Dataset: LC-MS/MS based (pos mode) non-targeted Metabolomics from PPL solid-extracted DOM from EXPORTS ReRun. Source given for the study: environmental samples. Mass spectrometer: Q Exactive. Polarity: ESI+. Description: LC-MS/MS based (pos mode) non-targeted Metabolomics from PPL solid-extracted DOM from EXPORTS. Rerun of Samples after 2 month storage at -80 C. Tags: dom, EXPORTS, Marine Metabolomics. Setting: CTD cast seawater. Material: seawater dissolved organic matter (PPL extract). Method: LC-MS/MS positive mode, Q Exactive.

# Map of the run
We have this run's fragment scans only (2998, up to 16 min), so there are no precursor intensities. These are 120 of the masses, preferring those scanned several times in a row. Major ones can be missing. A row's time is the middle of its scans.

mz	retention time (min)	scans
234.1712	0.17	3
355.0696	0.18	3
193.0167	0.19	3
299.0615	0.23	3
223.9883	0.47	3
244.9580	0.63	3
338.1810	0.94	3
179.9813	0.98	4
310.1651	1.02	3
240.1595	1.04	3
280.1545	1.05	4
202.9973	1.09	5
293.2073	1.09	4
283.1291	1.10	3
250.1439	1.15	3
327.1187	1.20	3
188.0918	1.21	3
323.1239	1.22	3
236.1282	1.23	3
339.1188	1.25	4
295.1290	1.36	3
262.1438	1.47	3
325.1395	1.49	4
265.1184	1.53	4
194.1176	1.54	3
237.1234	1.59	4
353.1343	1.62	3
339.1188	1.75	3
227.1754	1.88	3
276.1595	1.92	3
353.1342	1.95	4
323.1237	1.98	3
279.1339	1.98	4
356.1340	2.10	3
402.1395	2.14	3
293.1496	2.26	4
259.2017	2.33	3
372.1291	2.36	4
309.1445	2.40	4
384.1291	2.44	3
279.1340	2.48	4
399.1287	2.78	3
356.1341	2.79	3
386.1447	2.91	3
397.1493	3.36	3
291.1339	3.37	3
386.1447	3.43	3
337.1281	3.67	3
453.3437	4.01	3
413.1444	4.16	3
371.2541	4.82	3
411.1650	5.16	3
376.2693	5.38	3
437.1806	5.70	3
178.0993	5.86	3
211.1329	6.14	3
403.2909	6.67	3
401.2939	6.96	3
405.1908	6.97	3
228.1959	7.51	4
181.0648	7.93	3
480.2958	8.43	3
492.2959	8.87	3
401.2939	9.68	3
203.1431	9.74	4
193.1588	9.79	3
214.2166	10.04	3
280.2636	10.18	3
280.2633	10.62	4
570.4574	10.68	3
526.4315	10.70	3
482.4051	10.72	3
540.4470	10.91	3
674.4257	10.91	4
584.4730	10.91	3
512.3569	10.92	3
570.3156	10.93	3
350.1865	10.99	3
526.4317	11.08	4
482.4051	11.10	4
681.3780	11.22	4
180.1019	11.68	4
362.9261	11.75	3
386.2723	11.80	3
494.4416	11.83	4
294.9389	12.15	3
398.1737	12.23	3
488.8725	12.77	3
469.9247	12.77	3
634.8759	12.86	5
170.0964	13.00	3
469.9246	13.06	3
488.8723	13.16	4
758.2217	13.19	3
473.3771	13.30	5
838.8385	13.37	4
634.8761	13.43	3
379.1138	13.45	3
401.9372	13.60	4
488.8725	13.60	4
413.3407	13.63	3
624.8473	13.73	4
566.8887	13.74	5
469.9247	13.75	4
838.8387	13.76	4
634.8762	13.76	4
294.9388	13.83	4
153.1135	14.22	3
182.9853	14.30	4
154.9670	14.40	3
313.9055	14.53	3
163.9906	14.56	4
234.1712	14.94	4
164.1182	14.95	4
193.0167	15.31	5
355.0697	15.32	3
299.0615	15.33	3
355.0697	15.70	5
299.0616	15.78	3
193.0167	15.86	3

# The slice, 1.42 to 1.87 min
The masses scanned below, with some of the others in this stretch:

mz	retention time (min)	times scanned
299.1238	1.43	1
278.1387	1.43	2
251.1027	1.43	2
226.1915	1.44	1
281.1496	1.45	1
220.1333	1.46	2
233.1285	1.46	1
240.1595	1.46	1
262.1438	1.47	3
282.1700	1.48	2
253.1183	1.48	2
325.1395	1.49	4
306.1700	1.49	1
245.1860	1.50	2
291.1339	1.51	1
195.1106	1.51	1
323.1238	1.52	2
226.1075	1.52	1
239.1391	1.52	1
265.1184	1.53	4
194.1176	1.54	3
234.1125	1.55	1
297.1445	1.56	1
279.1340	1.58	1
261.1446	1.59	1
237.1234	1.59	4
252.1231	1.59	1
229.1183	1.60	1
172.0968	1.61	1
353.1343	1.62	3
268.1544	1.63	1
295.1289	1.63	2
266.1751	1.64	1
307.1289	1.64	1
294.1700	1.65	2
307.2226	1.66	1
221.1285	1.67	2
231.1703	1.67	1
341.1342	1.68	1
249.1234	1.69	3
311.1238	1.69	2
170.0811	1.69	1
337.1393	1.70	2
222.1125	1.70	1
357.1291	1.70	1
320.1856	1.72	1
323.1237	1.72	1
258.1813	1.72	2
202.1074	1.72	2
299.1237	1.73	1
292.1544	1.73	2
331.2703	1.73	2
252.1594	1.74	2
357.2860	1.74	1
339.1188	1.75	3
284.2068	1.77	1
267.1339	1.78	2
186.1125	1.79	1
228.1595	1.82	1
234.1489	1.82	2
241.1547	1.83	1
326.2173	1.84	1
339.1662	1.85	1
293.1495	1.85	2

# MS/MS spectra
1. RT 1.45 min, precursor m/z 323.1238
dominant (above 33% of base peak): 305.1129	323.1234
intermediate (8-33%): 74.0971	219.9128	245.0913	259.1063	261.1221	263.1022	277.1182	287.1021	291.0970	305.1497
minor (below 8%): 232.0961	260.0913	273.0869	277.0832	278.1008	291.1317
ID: Best ion formula, uncertain: C15H19N2O6+.

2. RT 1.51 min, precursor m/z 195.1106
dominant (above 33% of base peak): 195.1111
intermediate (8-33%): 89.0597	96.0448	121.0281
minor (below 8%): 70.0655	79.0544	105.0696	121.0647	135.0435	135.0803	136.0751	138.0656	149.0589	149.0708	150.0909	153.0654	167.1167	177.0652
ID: Mass differences fit CO to 167.1167. Low-mass fragments fit 89.0597 C4H9O2+, 70.0655 C4H8N+. Often a marker: 89.0597 (polyethylene glycol unit), 70.0655 (proline immonium); isomers are possible.

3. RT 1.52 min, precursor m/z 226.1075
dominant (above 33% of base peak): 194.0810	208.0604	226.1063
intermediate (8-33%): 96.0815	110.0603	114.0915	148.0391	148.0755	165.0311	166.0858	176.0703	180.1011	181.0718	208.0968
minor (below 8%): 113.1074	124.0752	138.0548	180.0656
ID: Likely formula C11H15NO4 ([M+H]+, ion C11H16NO4+). (p = 0.84).
Peak formulas, by exact mass:
- 96.0815: C6H10N+
- 110.0603: C6H8NO+
- 114.0915: C6H12NO+
- 124.0752: C7H10NO+
- 138.0548: C7H8NO2+ (C4H8O2 lost)
- 148.0391: C8H6NO2+
- 148.0755: C9H10NO+ (C2H6O3 lost)
- 166.0858: C9H12NO2+ (C2H4O2 lost)
- 176.0703: C10H10NO2+
- 180.0656: C9H10NO3+ (C2H6O lost)
- 194.0810: C10H12NO3+ (CH4O lost)
- 208.0968: C11H14NO3+ (H2O lost)
- 226.1063: C11H16NO4+ precursor

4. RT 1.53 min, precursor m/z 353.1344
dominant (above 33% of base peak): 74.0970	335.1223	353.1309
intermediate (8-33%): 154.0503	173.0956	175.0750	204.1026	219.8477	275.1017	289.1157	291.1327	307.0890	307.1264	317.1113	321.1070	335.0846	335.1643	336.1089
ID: Mass differences fit NH3 to 336.1089. Low-mass fragments fit 154.0503 C7H8NO3+, 74.0970 C4H12N+.

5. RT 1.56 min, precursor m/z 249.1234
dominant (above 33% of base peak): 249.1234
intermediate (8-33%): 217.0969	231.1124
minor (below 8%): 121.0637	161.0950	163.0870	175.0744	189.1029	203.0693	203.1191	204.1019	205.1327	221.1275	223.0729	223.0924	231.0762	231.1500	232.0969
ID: The ion is C13H17N2O3+.

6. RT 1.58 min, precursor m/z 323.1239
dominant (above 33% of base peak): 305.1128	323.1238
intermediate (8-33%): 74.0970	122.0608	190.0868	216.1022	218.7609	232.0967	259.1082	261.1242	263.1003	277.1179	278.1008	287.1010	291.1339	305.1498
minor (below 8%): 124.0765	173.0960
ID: Likely formula C15H18N2O6 ([M+H]+, ion C15H19N2O6+). (p = 0.82).
Peak formulas, by exact mass:
- 74.0970: C4H12N+
- 122.0608: C7H8NO+
- 124.0765: C7H10NO+
- 173.0960: C12H13O+
- 190.0868: C11H12NO2+
- 216.1022: C13H14NO2+
- 232.0967: C13H14NO3+ (C2H5NO3 lost)
- 259.1082: C14H15N2O3+ (CH2O2 + H2O lost)
- 261.1242: C14H17N2O3+ (CH2O3 lost)
- 323.1238: C15H19N2O6+ precursor

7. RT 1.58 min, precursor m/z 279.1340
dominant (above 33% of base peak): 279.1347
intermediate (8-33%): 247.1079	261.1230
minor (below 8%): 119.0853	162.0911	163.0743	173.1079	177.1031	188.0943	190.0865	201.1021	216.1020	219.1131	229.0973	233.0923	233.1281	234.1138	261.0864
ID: Best ion formula, uncertain: C14H19N2O4+. (p = 0.76).
Peak formulas, by exact mass:
- 119.0853: C9H11+
- 162.0911: C10H12NO+
- 173.1079: C11H13N2+
- 177.1031: C10H13N2O+
- 188.0943: C11H12N2O+•
- 190.0865: C11H12NO2+ (C3H7NO2 lost)
- 201.1021: C12H13N2O+ (C2H6O3 lost)
- 216.1020: C13H14NO2+ (CH5NO2 lost)
- 219.1131: C12H15N2O2+ (C2H4O2 lost)
- 229.0973: C13H13N2O2+
- 233.0923: C12H13N2O3+ (C2H6O lost)
- 234.1138: C13H16NO3+ (CH3NO lost)
- 247.1079: C13H15N2O3+ (CH4O lost)
- 279.1347: C14H19N2O4+ precursor

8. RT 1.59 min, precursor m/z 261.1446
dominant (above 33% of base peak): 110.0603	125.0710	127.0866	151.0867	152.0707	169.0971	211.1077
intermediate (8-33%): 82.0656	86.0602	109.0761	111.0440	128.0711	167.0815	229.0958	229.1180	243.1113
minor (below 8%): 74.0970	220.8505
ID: Likely formula C11H20N2O5 ([M+H]+, ion C11H21N2O5+). (p = 0.99). Likely class: Organooxygen compounds.
Peak formulas, by exact mass:
- 74.0970: C4H12N+
- 82.0656: C5H8N+
- 86.0602: C4H8NO+
- 109.0761: C6H9N2+
- 110.0603: C6H8NO+
- 111.0440: C6H7O2+
- 125.0710: C6H9N2O+
- 127.0866: C6H11N2O+
- 128.0711: C6H10NO2+
- 151.0867: C8H11N2O+
- 152.0707: C8H10NO2+
- 167.0815: C8H11N2O2+
- 169.0971: C8H13N2O2+ (C3H8O3 lost)
- 211.1077: C10H15N2O3+
- 243.1113: C11H17NO5+•

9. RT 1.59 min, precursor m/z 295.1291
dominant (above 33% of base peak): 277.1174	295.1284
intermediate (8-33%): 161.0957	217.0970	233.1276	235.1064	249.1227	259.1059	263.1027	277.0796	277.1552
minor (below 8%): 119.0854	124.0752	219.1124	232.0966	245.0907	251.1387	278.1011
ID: Likely formula C14H18N2O5 ([M+H]+, ion C14H19N2O5+).

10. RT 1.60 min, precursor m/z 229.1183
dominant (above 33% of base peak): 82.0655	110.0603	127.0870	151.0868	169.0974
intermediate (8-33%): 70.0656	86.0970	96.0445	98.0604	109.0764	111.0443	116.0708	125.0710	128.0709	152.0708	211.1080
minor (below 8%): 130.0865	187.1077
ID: The ion is C10H17N2O4+. (p = 1.00).
Peak formulas, by exact mass:
- 70.0656: C4H8N+
- 82.0655: C5H8N+
- 86.0970: C5H12N+
- 96.0445: C5H6NO+
- 98.0604: C5H8NO+
- 109.0764: C6H9N2+
- 110.0603: C6H8NO+
- 111.0443: C6H7O2+
- 116.0708: C5H10NO2+
- 125.0710: C6H9N2O+
- 127.0870: C6H11N2O+
- 128.0709: C6H10NO2+
- 130.0865: C6H12NO2+ (C4H5NO2 lost)
- 151.0868: C8H11N2O+ (C2H6O3 lost)
- 152.0708: C8H10NO2+ (C2H7NO2 lost)
- 169.0974: C8H13N2O2+ (C2H4O2 lost)
- 187.1077: C8H15N2O3+ (C2H2O lost)
- 211.1080: C10H15N2O3+ (H2O lost)

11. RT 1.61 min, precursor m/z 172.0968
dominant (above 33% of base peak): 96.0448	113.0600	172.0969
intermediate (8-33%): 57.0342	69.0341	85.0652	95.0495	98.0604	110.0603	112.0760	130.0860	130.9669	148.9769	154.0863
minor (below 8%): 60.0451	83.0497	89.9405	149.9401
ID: The ion is C8H14NO3+. (p = 0.99).
Peak formulas, by exact mass:
- 57.0342: C3H5O+
- 60.0451: C2H6NO+
- 69.0341: C4H5O+
- 83.0497: C5H7O+ (C3H7NO2 lost)
- 85.0652: C5H9O+ (C3H5NO2 lost)
- 95.0495: C6H7O+ (C2H7NO2 lost)
- 96.0448: C5H6NO+ (C3H8O2 lost)
- 98.0604: C5H8NO+ (C3H6O2 lost)
- 110.0603: C6H8NO+ (C2H6O2 lost)
- 112.0760: C6H10NO+ (C2H4O2 lost)
- 113.0600: C6H9O2+ (C2H5NO lost)
- 130.0860: C6H12NO2+ (C2H2O lost)
- 154.0863: C8H12NO2+ (H2O lost)
- 172.0969: C8H14NO3+ precursor

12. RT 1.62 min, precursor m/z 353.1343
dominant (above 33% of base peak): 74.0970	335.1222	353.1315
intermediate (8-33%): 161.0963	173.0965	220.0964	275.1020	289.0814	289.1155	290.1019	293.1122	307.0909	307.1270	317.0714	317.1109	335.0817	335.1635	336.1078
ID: Mass differences fit NH3 to 336.1078. Low-mass fragments fit 161.0963 C11H13O+, 74.0970 C4H12N+.

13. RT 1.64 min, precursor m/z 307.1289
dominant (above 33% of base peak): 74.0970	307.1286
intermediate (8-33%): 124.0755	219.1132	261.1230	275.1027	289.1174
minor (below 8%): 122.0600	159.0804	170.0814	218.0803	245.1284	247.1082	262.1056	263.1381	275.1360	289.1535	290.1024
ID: Best ion formula, uncertain: C15H19N2O5+. (p = 0.80).
Peak formulas, by exact mass:
- 74.0970: C4H12N+
- 122.0600: C7H8NO+
- 124.0755: C7H10NO+
- 159.0804: C11H11O+
- 170.0814: C8H12NO3+
- 219.1132: C12H15N2O2+ (C3H4O3 lost)
- 245.1284: C14H17N2O2+ (CH2O3 lost)
- 247.1082: C13H15N2O3+ (C2H4O2 lost)
- 275.1027: C14H15N2O4+ (CH4O lost)
- 290.1024: C15H16NO5+ (NH3 lost)
- 307.1286: C15H19N2O5+ precursor

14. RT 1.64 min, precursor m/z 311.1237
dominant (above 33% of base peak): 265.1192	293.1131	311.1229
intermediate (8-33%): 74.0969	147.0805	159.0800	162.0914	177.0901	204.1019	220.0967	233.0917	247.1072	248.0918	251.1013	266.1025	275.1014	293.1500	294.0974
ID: Likely formula C14H18N2O6 ([M+H]+, ion C14H19N2O6+). (p = 0.71).
Peak formulas, by exact mass:
- 74.0969: C4H12N+
- 147.0805: C10H11O+
- 159.0800: C11H11O+
- 162.0914: C10H12NO+
- 204.1019: C12H14NO2+
- 220.0967: C12H14NO3+ (C2H5NO3 lost)
- 248.0918: C13H14NO4+ (CH5NO2 lost)
- 265.1192: C13H17N2O4+ (CH2O2 lost)
- 266.1025: C13H16NO5+ (CH3NO lost)
- 293.1131: C14H17N2O5+ (H2O lost)
- 294.0974: C14H16NO6+ (NH3 lost)
- 311.1229: C14H19N2O6+ precursor

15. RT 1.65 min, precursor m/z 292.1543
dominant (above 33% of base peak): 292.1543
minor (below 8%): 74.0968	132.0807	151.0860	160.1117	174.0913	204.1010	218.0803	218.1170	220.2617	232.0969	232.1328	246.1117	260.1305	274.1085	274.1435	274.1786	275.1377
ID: The ion is C16H22NO4+. This scan alone may not settle the call.

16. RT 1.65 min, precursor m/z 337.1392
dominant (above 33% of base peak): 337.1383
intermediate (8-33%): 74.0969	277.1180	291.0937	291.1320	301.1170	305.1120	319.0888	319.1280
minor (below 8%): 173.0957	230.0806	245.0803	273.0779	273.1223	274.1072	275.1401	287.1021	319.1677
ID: Mass differences fit C2H4O2 to 277.1180. Low-mass fragments fit 74.0969 C4H12N+.

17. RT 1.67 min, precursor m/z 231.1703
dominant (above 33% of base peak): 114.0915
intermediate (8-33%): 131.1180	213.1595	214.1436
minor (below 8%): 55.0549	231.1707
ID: The ion is C11H23N2O3+. (p = 0.96).
Peak formulas, by exact mass:
- 55.0549: C4H7+
- 114.0915: C6H12NO+
- 131.1180: C6H15N2O+
- 213.1595: C11H21N2O2+ (H2O lost)
- 214.1436: C11H20NO3+ (NH3 lost)
- 231.1707: C11H23N2O3+ precursor
Structure candidates for C11H22N2O3 [M+H]+, most likely first:
- 6-(5-hydroxypentanoylamino)hexanamide, NC(=O)CCCCCNC(=O)CCCCO (25%)
- other (75%)

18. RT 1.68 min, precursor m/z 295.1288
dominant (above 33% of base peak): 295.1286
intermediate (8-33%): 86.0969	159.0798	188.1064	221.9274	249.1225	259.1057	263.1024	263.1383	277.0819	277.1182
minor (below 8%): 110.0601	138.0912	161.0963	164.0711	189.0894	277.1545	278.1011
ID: Likely formula C14H18N2O5 ([M+H]+, ion C14H19N2O5+). (p = 0.89).
Peak formulas, by exact mass:
- 86.0969: C5H12N+
- 110.0601: C6H8NO+
- 138.0912: C8H12NO+
- 161.0963: C11H13O+
- 164.0711: C9H10NO2+
- 277.1182: C14H17N2O4+ (H2O lost)
- 295.1286: C14H19N2O5+ precursor

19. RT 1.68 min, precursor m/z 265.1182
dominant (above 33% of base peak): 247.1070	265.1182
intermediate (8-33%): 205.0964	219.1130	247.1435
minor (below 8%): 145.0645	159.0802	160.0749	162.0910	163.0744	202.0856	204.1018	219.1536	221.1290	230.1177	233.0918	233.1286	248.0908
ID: The ion is C13H17N2O4+. This scan alone may not settle the call.

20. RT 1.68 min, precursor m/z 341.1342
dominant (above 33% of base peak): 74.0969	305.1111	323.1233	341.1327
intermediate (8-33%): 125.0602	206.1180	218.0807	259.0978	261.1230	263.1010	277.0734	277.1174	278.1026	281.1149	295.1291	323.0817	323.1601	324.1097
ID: Best ion formula, uncertain: C15H21N2O7+. (p = 0.81).
Peak formulas, by exact mass:
- 74.0969: C4H12N+
- 125.0602: C7H9O2+
- 206.1180: C12H16NO2+
- 278.1026: C14H16NO5+ (CH5NO2 lost)
- 281.1149: C13H17N2O5+ (C2H4O2 lost)
- 295.1291: C14H19N2O5+ (CH2O2 lost)
- 324.1097: C15H18NO7+ (NH3 lost)
- 341.1327: C15H21N2O7+ precursor

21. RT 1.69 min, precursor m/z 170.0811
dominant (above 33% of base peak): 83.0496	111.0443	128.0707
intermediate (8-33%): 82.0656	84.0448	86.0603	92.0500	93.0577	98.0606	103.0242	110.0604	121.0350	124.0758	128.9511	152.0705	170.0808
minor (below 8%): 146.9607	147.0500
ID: The ion is C8H12NO3+. (p = 1.00).
Peak formulas, by exact mass:
- 82.0656: C5H8N+ (C3H4O3 lost)
- 83.0496: C5H7O+ (C3H5NO2 lost)
- 84.0448: C4H6NO+ (C4H6O2 lost)
- 86.0603: C4H8NO+ (C4H4O2 lost)
- 92.0500: C6H6N+ (C2H6O3 lost)
- 93.0577: C6H7N+•
- 98.0606: C5H8NO+ (C3H4O2 lost)
- 110.0604: C6H8NO+ (C2H4O2 lost)
- 111.0443: C6H7O2+ (C2H5NO lost)
- 124.0758: C7H10NO+ (CH2O2 lost)
- 128.0707: C6H10NO2+ (C2H2O lost)
- 152.0705: C8H10NO2+ (H2O lost)
- 170.0808: C8H12NO3+ precursor

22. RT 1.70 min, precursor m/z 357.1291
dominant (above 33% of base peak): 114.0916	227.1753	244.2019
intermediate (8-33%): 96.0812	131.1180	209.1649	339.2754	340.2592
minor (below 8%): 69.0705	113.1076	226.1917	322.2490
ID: Best ion formula, uncertain: C15H21N2O8+. Another ion of the same compound would help confirm this. (p = 0.80).
Peak formulas, by exact mass:
- 69.0705: C5H9+
- 96.0812: C6H10N+
- 113.1076: C6H13N2+
- 114.0916: C6H12NO+
- 131.1180: C6H15N2O+

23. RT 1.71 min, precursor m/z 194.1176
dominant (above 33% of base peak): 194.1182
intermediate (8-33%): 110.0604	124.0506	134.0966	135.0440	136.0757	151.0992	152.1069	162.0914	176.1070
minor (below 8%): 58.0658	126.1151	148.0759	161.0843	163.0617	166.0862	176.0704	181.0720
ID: The ion is C11H16NO2+. (p = 0.98).
Peak formulas, by exact mass:
- 58.0658: C3H8N+
- 110.0604: C6H8NO+ (C5H8O lost)
- 134.0966: C9H12N+ (C2H4O2 lost)
- 135.0440: C8H7O2+ (C3H9N lost)
- 136.0757: C8H10NO+ (C3H6O lost)
- 148.0759: C9H10NO+ (C2H6O lost)
- 151.0992: C9H13NO+•
- 152.1069: C9H14NO+ (C2H2O lost)
- 161.0843: C10H11NO+•
- 162.0914: C10H12NO+ (CH4O lost)
- 166.0862: C9H12NO2+ (C2H4 lost)
- 176.1070: C11H14NO+ (H2O lost)
- 194.1182: C11H16NO2+ precursor

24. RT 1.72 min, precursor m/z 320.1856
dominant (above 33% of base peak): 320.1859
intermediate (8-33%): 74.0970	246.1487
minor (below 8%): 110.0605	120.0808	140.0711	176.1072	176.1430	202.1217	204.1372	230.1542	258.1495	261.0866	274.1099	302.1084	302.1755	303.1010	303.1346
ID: The ion is C18H26NO4+. (p = 0.96).
Peak formulas, by exact mass:
- 74.0970: C4H12N+
- 110.0605: C6H8NO+
- 120.0808: C8H10N+
- 140.0711: C7H10NO2+
- 176.1072: C11H14NO+
- 176.1430: C12H18N+
- 230.1542: C15H20NO+ (C3H6O3 lost)
- 246.1487: C15H20NO2+ (C3H6O2 lost)
- 258.1495: C16H20NO2+ (C2H6O2 lost)
- 302.1755: C18H24NO3+ (H2O lost)
- 320.1859: C18H26NO4+ precursor

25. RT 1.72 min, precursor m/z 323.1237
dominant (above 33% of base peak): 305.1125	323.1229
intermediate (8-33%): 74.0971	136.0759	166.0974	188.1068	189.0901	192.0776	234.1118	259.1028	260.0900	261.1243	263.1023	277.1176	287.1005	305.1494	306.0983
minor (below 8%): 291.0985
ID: The ion is C15H19N2O6+. This scan alone may not settle the call.

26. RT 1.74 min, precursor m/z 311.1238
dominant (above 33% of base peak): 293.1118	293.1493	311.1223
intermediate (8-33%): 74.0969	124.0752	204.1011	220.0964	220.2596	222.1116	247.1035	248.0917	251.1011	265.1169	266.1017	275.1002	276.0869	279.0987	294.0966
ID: Mass differences fit CH4O to 279.0987, H2O + NH3 to 276.0869. Low-mass fragments fit 74.0969 C4H12N+.

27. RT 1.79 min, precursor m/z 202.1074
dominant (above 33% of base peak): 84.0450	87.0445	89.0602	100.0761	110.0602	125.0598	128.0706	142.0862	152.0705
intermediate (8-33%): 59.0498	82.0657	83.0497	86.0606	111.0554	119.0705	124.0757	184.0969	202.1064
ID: The ion is C9H16NO4+. (p = 1.00).
Peak formulas, by exact mass:
- 59.0498: C3H7O+
- 82.0657: C5H8N+
- 83.0497: C5H7O+
- 84.0450: C4H6NO+
- 86.0606: C4H8NO+
- 87.0445: C4H7O2+
- 89.0602: C4H9O2+
- 100.0761: C5H10NO+
- 110.0602: C6H8NO+ (C3H8O3 lost)
- 119.0705: C5H11O3+ (C4H5NO lost)
- 124.0757: C7H10NO+ (C2H6O3 lost)
- 125.0598: C7H9O2+ (C2H7NO2 lost)
- 128.0706: C6H10NO2+ (C3H6O2 lost)
- 142.0862: C7H12NO2+ (C2H4O2 lost)
- 152.0705: C8H10NO2+
- 184.0969: C9H14NO3+ (H2O lost)
- 202.1064: C9H16NO4+ precursor

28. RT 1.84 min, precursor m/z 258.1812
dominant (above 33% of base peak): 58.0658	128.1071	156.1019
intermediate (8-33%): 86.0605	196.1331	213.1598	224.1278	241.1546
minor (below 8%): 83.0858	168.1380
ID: The ion is C12H24N3O3+. (p = 0.99). Likely class: Carboxylic acids and derivatives.
Peak formulas, by exact mass:
- 58.0658: C3H8N+
- 83.0858: C6H11+
- 86.0605: C4H8NO+
- 128.1071: C7H14NO+
- 156.1019: C8H14NO2+
- 168.1380: C10H18NO+ (C2H6N2O2 lost)
- 196.1331: C11H18NO2+ (CH6N2O lost)
- 213.1598: C11H21N2O2+ (CH3NO lost)
- 241.1546: C12H21N2O3+ (NH3 lost)

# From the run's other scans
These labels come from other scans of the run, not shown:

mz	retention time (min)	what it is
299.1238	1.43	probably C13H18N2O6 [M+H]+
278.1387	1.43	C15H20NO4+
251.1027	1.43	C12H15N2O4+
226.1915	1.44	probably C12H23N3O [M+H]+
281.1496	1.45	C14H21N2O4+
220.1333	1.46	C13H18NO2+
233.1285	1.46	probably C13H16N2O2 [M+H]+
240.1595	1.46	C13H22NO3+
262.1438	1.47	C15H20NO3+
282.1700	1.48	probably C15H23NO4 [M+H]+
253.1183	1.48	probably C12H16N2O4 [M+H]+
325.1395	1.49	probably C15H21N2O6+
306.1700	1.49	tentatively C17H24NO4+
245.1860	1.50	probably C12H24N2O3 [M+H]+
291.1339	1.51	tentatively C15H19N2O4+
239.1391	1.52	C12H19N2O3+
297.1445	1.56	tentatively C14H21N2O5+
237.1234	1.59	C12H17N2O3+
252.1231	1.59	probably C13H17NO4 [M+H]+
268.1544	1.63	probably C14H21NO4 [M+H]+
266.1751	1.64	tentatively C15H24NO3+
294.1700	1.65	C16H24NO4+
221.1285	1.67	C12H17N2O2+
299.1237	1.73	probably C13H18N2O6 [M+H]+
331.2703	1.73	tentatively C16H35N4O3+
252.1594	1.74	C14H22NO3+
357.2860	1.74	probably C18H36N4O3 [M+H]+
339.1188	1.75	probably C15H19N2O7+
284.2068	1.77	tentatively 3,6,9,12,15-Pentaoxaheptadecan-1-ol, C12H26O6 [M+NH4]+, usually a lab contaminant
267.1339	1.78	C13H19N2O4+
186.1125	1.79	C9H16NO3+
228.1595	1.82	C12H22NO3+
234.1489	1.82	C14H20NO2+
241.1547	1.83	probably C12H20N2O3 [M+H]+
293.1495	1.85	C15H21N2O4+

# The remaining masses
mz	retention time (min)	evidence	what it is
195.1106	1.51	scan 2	unknown
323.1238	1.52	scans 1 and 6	probably C15H18N2O6 [M+H]+
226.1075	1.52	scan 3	probably C11H15NO4 [M+H]+
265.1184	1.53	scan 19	probably C13H17N2O4+
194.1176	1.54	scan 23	C11H16NO2+
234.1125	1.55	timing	probably [M+H-H2O]+ of the molecule that gives 252.1231 (C13H17NO4)
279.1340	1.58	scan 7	tentatively C14H19N2O4+
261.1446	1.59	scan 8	probably C11H20N2O5 [M+H]+
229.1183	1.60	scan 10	C10H17N2O4+
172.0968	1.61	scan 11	C8H14NO3+
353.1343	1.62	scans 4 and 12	unknown
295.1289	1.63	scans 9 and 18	probably C14H18N2O5 [M+H]+
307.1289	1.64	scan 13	tentatively C15H19N2O5+
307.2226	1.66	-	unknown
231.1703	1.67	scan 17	C11H23N2O3+
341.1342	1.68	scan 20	tentatively C15H21N2O7+
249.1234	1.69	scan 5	probably C13H17N2O3+
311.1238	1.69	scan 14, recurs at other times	probably C14H18N2O6 [M+H]+ (perhaps background, or a peak's tail)
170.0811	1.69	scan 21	C8H12NO3+
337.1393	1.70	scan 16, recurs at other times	unknown (perhaps background, or a peak's tail)
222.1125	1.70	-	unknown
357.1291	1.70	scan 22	tentatively C15H21N2O8+
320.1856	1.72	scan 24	C18H26NO4+
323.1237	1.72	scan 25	probably C15H19N2O6+
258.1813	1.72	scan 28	C12H24N3O3+
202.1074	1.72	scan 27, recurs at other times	C9H16NO4+ (perhaps background, or a peak's tail)
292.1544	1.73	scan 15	probably C16H22NO4+
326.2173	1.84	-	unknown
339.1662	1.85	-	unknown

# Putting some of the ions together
- At 1.59 min, 2 masses probably come from one molecule, C13H17NO4: 252.1231 [M+H]+ and 234.1125 [M+H-H2O]+.